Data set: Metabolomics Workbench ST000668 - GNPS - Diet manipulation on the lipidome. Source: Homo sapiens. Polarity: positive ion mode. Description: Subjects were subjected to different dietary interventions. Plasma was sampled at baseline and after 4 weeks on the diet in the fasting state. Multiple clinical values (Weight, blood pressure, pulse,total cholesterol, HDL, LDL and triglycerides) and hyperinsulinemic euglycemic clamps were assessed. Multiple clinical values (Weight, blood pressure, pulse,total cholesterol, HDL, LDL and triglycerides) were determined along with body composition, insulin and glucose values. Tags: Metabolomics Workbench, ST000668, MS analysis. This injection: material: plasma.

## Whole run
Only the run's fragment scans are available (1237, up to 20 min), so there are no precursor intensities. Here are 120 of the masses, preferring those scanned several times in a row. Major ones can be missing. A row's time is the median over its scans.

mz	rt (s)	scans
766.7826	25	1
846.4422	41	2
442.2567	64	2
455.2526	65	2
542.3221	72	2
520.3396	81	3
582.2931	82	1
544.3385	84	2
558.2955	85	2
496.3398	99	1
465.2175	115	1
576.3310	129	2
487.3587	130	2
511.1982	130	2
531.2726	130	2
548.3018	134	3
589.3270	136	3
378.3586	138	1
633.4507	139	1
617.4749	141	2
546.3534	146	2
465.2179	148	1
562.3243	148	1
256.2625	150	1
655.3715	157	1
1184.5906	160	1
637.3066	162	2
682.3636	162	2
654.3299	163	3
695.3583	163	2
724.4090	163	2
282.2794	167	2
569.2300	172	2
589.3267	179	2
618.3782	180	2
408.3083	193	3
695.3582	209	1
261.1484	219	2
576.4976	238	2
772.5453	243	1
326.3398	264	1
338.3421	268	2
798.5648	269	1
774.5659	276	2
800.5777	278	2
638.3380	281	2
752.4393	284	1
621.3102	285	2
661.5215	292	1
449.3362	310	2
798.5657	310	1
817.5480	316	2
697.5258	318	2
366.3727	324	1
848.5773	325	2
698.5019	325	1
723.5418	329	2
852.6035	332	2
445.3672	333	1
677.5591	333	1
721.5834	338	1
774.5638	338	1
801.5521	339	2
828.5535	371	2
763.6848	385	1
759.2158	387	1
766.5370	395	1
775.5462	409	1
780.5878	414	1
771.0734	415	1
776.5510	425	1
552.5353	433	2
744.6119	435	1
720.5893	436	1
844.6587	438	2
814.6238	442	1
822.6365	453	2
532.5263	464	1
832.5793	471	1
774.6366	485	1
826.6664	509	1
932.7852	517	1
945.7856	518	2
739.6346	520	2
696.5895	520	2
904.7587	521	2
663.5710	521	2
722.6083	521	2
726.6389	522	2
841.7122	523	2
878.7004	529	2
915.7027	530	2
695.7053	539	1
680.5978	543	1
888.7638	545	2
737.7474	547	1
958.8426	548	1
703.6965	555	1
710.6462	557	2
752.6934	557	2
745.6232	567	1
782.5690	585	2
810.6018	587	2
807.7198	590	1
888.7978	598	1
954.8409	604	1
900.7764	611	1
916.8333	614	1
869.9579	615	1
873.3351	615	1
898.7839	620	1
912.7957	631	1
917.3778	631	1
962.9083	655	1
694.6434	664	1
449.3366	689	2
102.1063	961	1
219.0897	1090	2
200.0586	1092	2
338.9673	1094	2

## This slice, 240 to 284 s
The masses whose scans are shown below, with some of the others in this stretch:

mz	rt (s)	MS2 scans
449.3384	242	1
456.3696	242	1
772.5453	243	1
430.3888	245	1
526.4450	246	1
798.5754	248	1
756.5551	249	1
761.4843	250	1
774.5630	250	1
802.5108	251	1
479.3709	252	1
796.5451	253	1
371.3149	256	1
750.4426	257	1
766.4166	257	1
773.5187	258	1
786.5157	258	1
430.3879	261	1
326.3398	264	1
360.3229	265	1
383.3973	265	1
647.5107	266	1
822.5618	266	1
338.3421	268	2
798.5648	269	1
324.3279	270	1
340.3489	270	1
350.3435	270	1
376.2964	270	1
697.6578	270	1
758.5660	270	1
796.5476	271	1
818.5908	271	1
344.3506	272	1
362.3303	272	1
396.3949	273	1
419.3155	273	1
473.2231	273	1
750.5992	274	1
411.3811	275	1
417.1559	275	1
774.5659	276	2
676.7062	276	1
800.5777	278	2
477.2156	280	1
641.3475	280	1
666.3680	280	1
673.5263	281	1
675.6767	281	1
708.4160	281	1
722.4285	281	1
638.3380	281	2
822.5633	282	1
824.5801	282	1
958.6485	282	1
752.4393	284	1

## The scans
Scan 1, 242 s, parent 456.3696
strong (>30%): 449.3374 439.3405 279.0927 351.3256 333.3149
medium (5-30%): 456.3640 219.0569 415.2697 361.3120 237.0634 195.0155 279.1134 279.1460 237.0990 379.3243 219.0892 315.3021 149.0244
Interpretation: Tentative composition C26H50NO5+. This scan alone may not settle the call. Much of the strong signal is not assigned to this ion.

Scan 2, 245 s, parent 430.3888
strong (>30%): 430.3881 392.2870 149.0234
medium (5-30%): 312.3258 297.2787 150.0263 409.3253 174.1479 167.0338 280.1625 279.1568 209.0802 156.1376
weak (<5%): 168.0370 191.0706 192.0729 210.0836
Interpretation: Ion C25H52NO4+, likely [M+H]+ of C25H51NO4; structure open.

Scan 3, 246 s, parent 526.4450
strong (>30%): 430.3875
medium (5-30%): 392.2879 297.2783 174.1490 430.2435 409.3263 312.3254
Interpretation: Formula candidates: C31H60NO5+ 0.46.

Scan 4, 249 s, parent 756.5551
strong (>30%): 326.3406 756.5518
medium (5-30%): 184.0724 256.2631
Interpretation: Tentative composition C42H79NO8P+. Another ion of the same compound would help confirm this. (p = 0.51).
Fragment ions: 756.5518 = C42H79NO8P+ (precursor); 326.3406 = C21H44NO+; 256.2631 = C16H34NO+; 184.0724 = C5H15NO4P+

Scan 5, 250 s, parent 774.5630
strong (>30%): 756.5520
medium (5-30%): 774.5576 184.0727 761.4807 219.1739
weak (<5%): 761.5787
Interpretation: Tentatively the lipid PC 34:2;O (C42H80NO9P, [M+H]+). (p = 0.60).
Fragment ions: 774.5576 = C42H81NO9P+ (precursor); 756.5520 = C42H79NO8P+; 219.1739 = C15H23O+; 184.0727 = C5H15NO4P+

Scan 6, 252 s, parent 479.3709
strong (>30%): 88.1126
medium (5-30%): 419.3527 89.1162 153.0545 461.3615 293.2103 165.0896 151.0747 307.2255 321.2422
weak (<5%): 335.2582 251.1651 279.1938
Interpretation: Neutral losses: H2O to 461.3615. Fragments with one fitting formula: 88.1126 C5H14N+.

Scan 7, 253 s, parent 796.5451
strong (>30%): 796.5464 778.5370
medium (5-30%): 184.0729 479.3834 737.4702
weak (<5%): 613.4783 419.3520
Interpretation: Elutes with scan 5, and together they fit one molecule, C42H80NO9P, as [M+H]+ there and [M+Na]+ here. Going by this scan only: Ion C44H79NO9P+, likely [M+H]+ of C44H78NO9P; structure open. (p = 0.74).
Fragment ions: 796.5464 = C44H79NO9P+ (precursor); 778.5370 = C44H77NO8P+; 479.3834 = C26H56O5P+; 419.3520 = C27H47O3+; 184.0729 = C5H15NO4P+

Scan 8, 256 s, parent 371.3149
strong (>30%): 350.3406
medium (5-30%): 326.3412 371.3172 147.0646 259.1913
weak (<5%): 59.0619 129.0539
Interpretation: Ion C22H43O4+, likely [M+H]+ of C22H42O4; structure open. Much of the strong signal is not assigned to this ion.

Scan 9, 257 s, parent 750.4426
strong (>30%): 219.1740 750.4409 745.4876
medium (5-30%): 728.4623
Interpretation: Tentative composition C44H61N3NaO6+.

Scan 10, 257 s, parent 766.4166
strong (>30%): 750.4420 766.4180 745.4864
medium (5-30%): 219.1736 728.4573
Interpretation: Tentative composition C44H61KN3O6+. Another ion of the same compound would help confirm this. Much of the strong signal is not assigned to this ion.

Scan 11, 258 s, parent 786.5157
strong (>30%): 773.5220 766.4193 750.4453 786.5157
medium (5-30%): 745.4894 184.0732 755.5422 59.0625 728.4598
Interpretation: Tentative composition C46H68N5O6+. Another ion of the same compound would help confirm this. Much of the strong signal is not assigned to this ion.

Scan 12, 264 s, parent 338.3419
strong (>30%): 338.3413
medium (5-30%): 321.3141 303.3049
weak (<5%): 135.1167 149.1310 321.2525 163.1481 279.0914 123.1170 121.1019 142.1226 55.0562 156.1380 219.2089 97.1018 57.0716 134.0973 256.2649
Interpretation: Ion C22H44NO+, likely [M+H]+ of C22H43NO; structure open. (p = 0.95). Class: Fatty Acyls.
Fragment ions: 338.3413 = C22H44NO+ (precursor); 321.3141 = C22H41O+; 303.3049 = C22H39+; 256.2649 = C16H34NO+; 163.1481 = C12H19+; 156.1380 = C9H18NO+; 142.1226 = C8H16NO+; 135.1167 = C10H15+; 123.1170 = C9H15+; 121.1019 = C9H13+; 97.1018 = C7H13+

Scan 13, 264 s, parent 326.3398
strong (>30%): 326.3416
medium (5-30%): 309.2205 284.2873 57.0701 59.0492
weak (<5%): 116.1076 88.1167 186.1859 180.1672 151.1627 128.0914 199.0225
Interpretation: Fragments with one fitting formula: 116.1076 C6H14NO+, 59.0492 C3H7O+, 57.0701 C4H9+.

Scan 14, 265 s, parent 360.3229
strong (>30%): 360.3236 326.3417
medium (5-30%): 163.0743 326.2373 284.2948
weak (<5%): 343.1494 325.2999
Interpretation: Elutes with scan 12, and together they fit one molecule, C22H43NO, as [M+H]+ there and [M+Na]+ here. The ion is then C22H43NNaO+.

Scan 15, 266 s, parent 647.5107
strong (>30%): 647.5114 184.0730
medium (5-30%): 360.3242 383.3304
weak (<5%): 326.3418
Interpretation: sphingomyelin; SM 30:1;O2; C35H71N2O6P; [M+H]+. Only the total of carbons and double bonds is known.
Fragment ions: 647.5114 = C35H72N2O6P+ (precursor); 326.3418 = C21H44NO+; 184.0730 = C5H15NO4P+

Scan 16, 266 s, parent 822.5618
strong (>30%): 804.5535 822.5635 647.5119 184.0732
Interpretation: Tentative composition C46H81NO9P+. (p = 0.51). Class: Glycerophospholipids.
Fragment ions: 822.5635 = C46H81NO9P+ (precursor); 804.5535 = C46H79NO8P+; 184.0732 = C5H15NO4P+

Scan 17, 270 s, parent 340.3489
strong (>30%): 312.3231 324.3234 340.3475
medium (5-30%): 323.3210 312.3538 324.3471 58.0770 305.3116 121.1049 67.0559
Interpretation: Tentative composition C22H44NO+. What was isolated is the M+2 isotope of that ion.

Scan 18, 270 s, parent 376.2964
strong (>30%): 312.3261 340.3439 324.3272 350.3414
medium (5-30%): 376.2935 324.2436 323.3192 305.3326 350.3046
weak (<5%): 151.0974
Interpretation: Appears at about the same time as scan 12, and together they fit one molecule, C22H43NO, as [M+H]+ there and [M+K]+ here. Tentatively the lipid FA 22:1 amide (C22H43NO, [M+K]+). Another ion of the same compound would help confirm this. (p = 0.63).
Fragment ions: 376.2935 = C22H43KNO+ (precursor); 324.3272 = C21H42NO+; 312.3261 = C20H42NO+

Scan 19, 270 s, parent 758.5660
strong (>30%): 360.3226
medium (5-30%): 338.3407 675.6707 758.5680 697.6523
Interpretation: Tentative composition C42H81NO8P+. This scan alone may not settle the call. (p = 0.65).
Fragment ions: 758.5680 = C42H81NO8P+ (precursor); 338.3407 = C22H44NO+

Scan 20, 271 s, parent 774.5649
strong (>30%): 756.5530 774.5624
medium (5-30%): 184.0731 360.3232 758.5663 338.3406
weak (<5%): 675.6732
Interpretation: Tentatively the lipid PC 34:2;O (C42H80NO9P, [M+H]+). This scan alone may not settle the call. (p = 0.70).
Fragment ions: 774.5624 = C42H81NO9P+ (precursor); 756.5530 = C42H79NO8P+; 338.3406 = C22H44NO+; 184.0731 = C5H15NO4P+

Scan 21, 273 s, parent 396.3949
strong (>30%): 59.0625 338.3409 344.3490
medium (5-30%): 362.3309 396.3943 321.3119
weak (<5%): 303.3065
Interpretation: Tentative composition C24H50N3O+. Another ion of the same compound would help confirm this. Much of the strong signal is not assigned to this ion.

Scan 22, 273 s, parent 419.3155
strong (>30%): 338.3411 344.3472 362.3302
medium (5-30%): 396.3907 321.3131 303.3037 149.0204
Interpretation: Tentative composition C26H43O4+. Much of the strong signal is not assigned to this ion.

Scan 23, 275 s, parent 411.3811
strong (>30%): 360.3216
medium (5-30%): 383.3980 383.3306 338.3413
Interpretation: Tentative composition C26H51O3+. This scan alone may not settle the call. Much of the strong signal is not assigned to this ion.

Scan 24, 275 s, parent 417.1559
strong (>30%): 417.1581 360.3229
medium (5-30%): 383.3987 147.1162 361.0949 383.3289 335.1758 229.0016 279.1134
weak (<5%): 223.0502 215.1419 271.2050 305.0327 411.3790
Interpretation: Tentative composition C19H31O6P2+. This scan alone may not settle the call.

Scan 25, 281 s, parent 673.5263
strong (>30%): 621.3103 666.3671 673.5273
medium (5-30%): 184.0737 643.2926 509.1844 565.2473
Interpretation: Tentative composition C37H74N2O6P+. Much of the strong signal is not assigned to this ion.

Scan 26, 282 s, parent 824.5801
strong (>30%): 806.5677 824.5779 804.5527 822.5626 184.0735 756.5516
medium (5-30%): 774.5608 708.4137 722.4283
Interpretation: Probably PC 38:5;O, C46H82NO9P, as [M+H]+. (p = 0.78).
Fragment ions: 824.5779 = C46H83NO9P+ (precursor); 806.5677 = C46H81NO8P+; 774.5608 = C42H81NO9P+; 756.5516 = C42H79NO8P+; 184.0735 = C5H15NO4P+

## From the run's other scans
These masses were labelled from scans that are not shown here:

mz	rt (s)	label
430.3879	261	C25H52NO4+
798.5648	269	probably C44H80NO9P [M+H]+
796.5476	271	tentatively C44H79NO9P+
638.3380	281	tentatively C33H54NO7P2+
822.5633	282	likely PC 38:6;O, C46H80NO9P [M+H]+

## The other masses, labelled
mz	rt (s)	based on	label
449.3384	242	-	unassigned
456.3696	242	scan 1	tentatively C26H50NO5+ (the spectrum may be mixed)
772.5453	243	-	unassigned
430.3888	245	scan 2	probably C25H51NO4 [M+H]+
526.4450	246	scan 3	unassigned
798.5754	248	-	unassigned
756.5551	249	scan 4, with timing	probably [M+H-H2O]+ of the molecule that gives 774.5630 (tentatively PC 34:2;O)
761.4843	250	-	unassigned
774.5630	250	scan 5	tentatively PC 34:2;O, C42H80NO9P [M+H]+
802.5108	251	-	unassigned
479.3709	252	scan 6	unassigned
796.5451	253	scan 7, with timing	probably C44H78NO9P [M+H]+, though it may just be [M+Na]+ of the molecule that gives 774.5630 (tentatively PC 34:2;O)
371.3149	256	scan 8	probably C22H42O4 [M+H]+ (the spectrum may be mixed)
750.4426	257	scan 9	tentatively C44H61N3NaO6+
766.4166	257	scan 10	tentatively C44H61KN3O6+ (the spectrum may be mixed)
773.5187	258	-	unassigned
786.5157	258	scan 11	tentatively C46H68N5O6+ (the spectrum may be mixed)
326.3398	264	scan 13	unassigned
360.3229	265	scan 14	tentatively C22H43NNaO+
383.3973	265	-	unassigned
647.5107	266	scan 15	SM 30:1;O2, C35H71N2O6P [M+H]+
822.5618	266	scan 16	tentatively C46H81NO9P+
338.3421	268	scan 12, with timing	probably [M+H]+ of the molecule that gives 376.2964 (tentatively FA 22:1 amide), usually a lab contaminant
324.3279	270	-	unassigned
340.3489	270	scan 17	perhaps an isotope peak of C22H44NO+
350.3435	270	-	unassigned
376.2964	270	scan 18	tentatively FA 22:1 amide, C22H43NO [M+K]+, usually a lab contaminant
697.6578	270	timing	probably [2M+Na]+ of the molecule that gives 376.2964 (tentatively FA 22:1 amide), usually a lab contaminant
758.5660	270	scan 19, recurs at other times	tentatively C42H81NO8P+ (perhaps background, or a peak's tail)
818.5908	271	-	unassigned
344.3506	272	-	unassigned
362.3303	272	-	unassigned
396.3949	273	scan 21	tentatively C24H50N3O+ (the spectrum may be mixed)
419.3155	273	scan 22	tentatively C26H43O4+ (the spectrum may be mixed)
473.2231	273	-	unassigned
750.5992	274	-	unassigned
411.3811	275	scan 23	tentatively C26H51O3+ (the spectrum may be mixed)
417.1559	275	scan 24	tentatively C19H31O6P2+
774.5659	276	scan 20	tentatively PC 34:2;O, C42H80NO9P [M+H]+
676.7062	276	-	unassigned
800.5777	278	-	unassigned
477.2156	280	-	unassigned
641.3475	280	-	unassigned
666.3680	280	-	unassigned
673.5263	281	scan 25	tentatively C37H74N2O6P+ (the spectrum may be mixed)
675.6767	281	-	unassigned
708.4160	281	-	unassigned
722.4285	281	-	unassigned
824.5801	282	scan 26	likely PC 38:5;O, C46H82NO9P [M+H]+
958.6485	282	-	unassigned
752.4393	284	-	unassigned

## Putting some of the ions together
- At 250 s, 2 masses probably come from one molecule, tentatively PC 34:2;O (C42H80NO9P): 774.5630 [M+H]+ and 756.5551 [M+H-H2O]+.
- At 270 s, 3 masses probably come from one molecule, tentatively FA 22:1 amide (C22H43NO), usually a lab contaminant: 376.2964 [M+K]+, 338.3421 [M+H]+ and 697.6578 [2M+Na]+.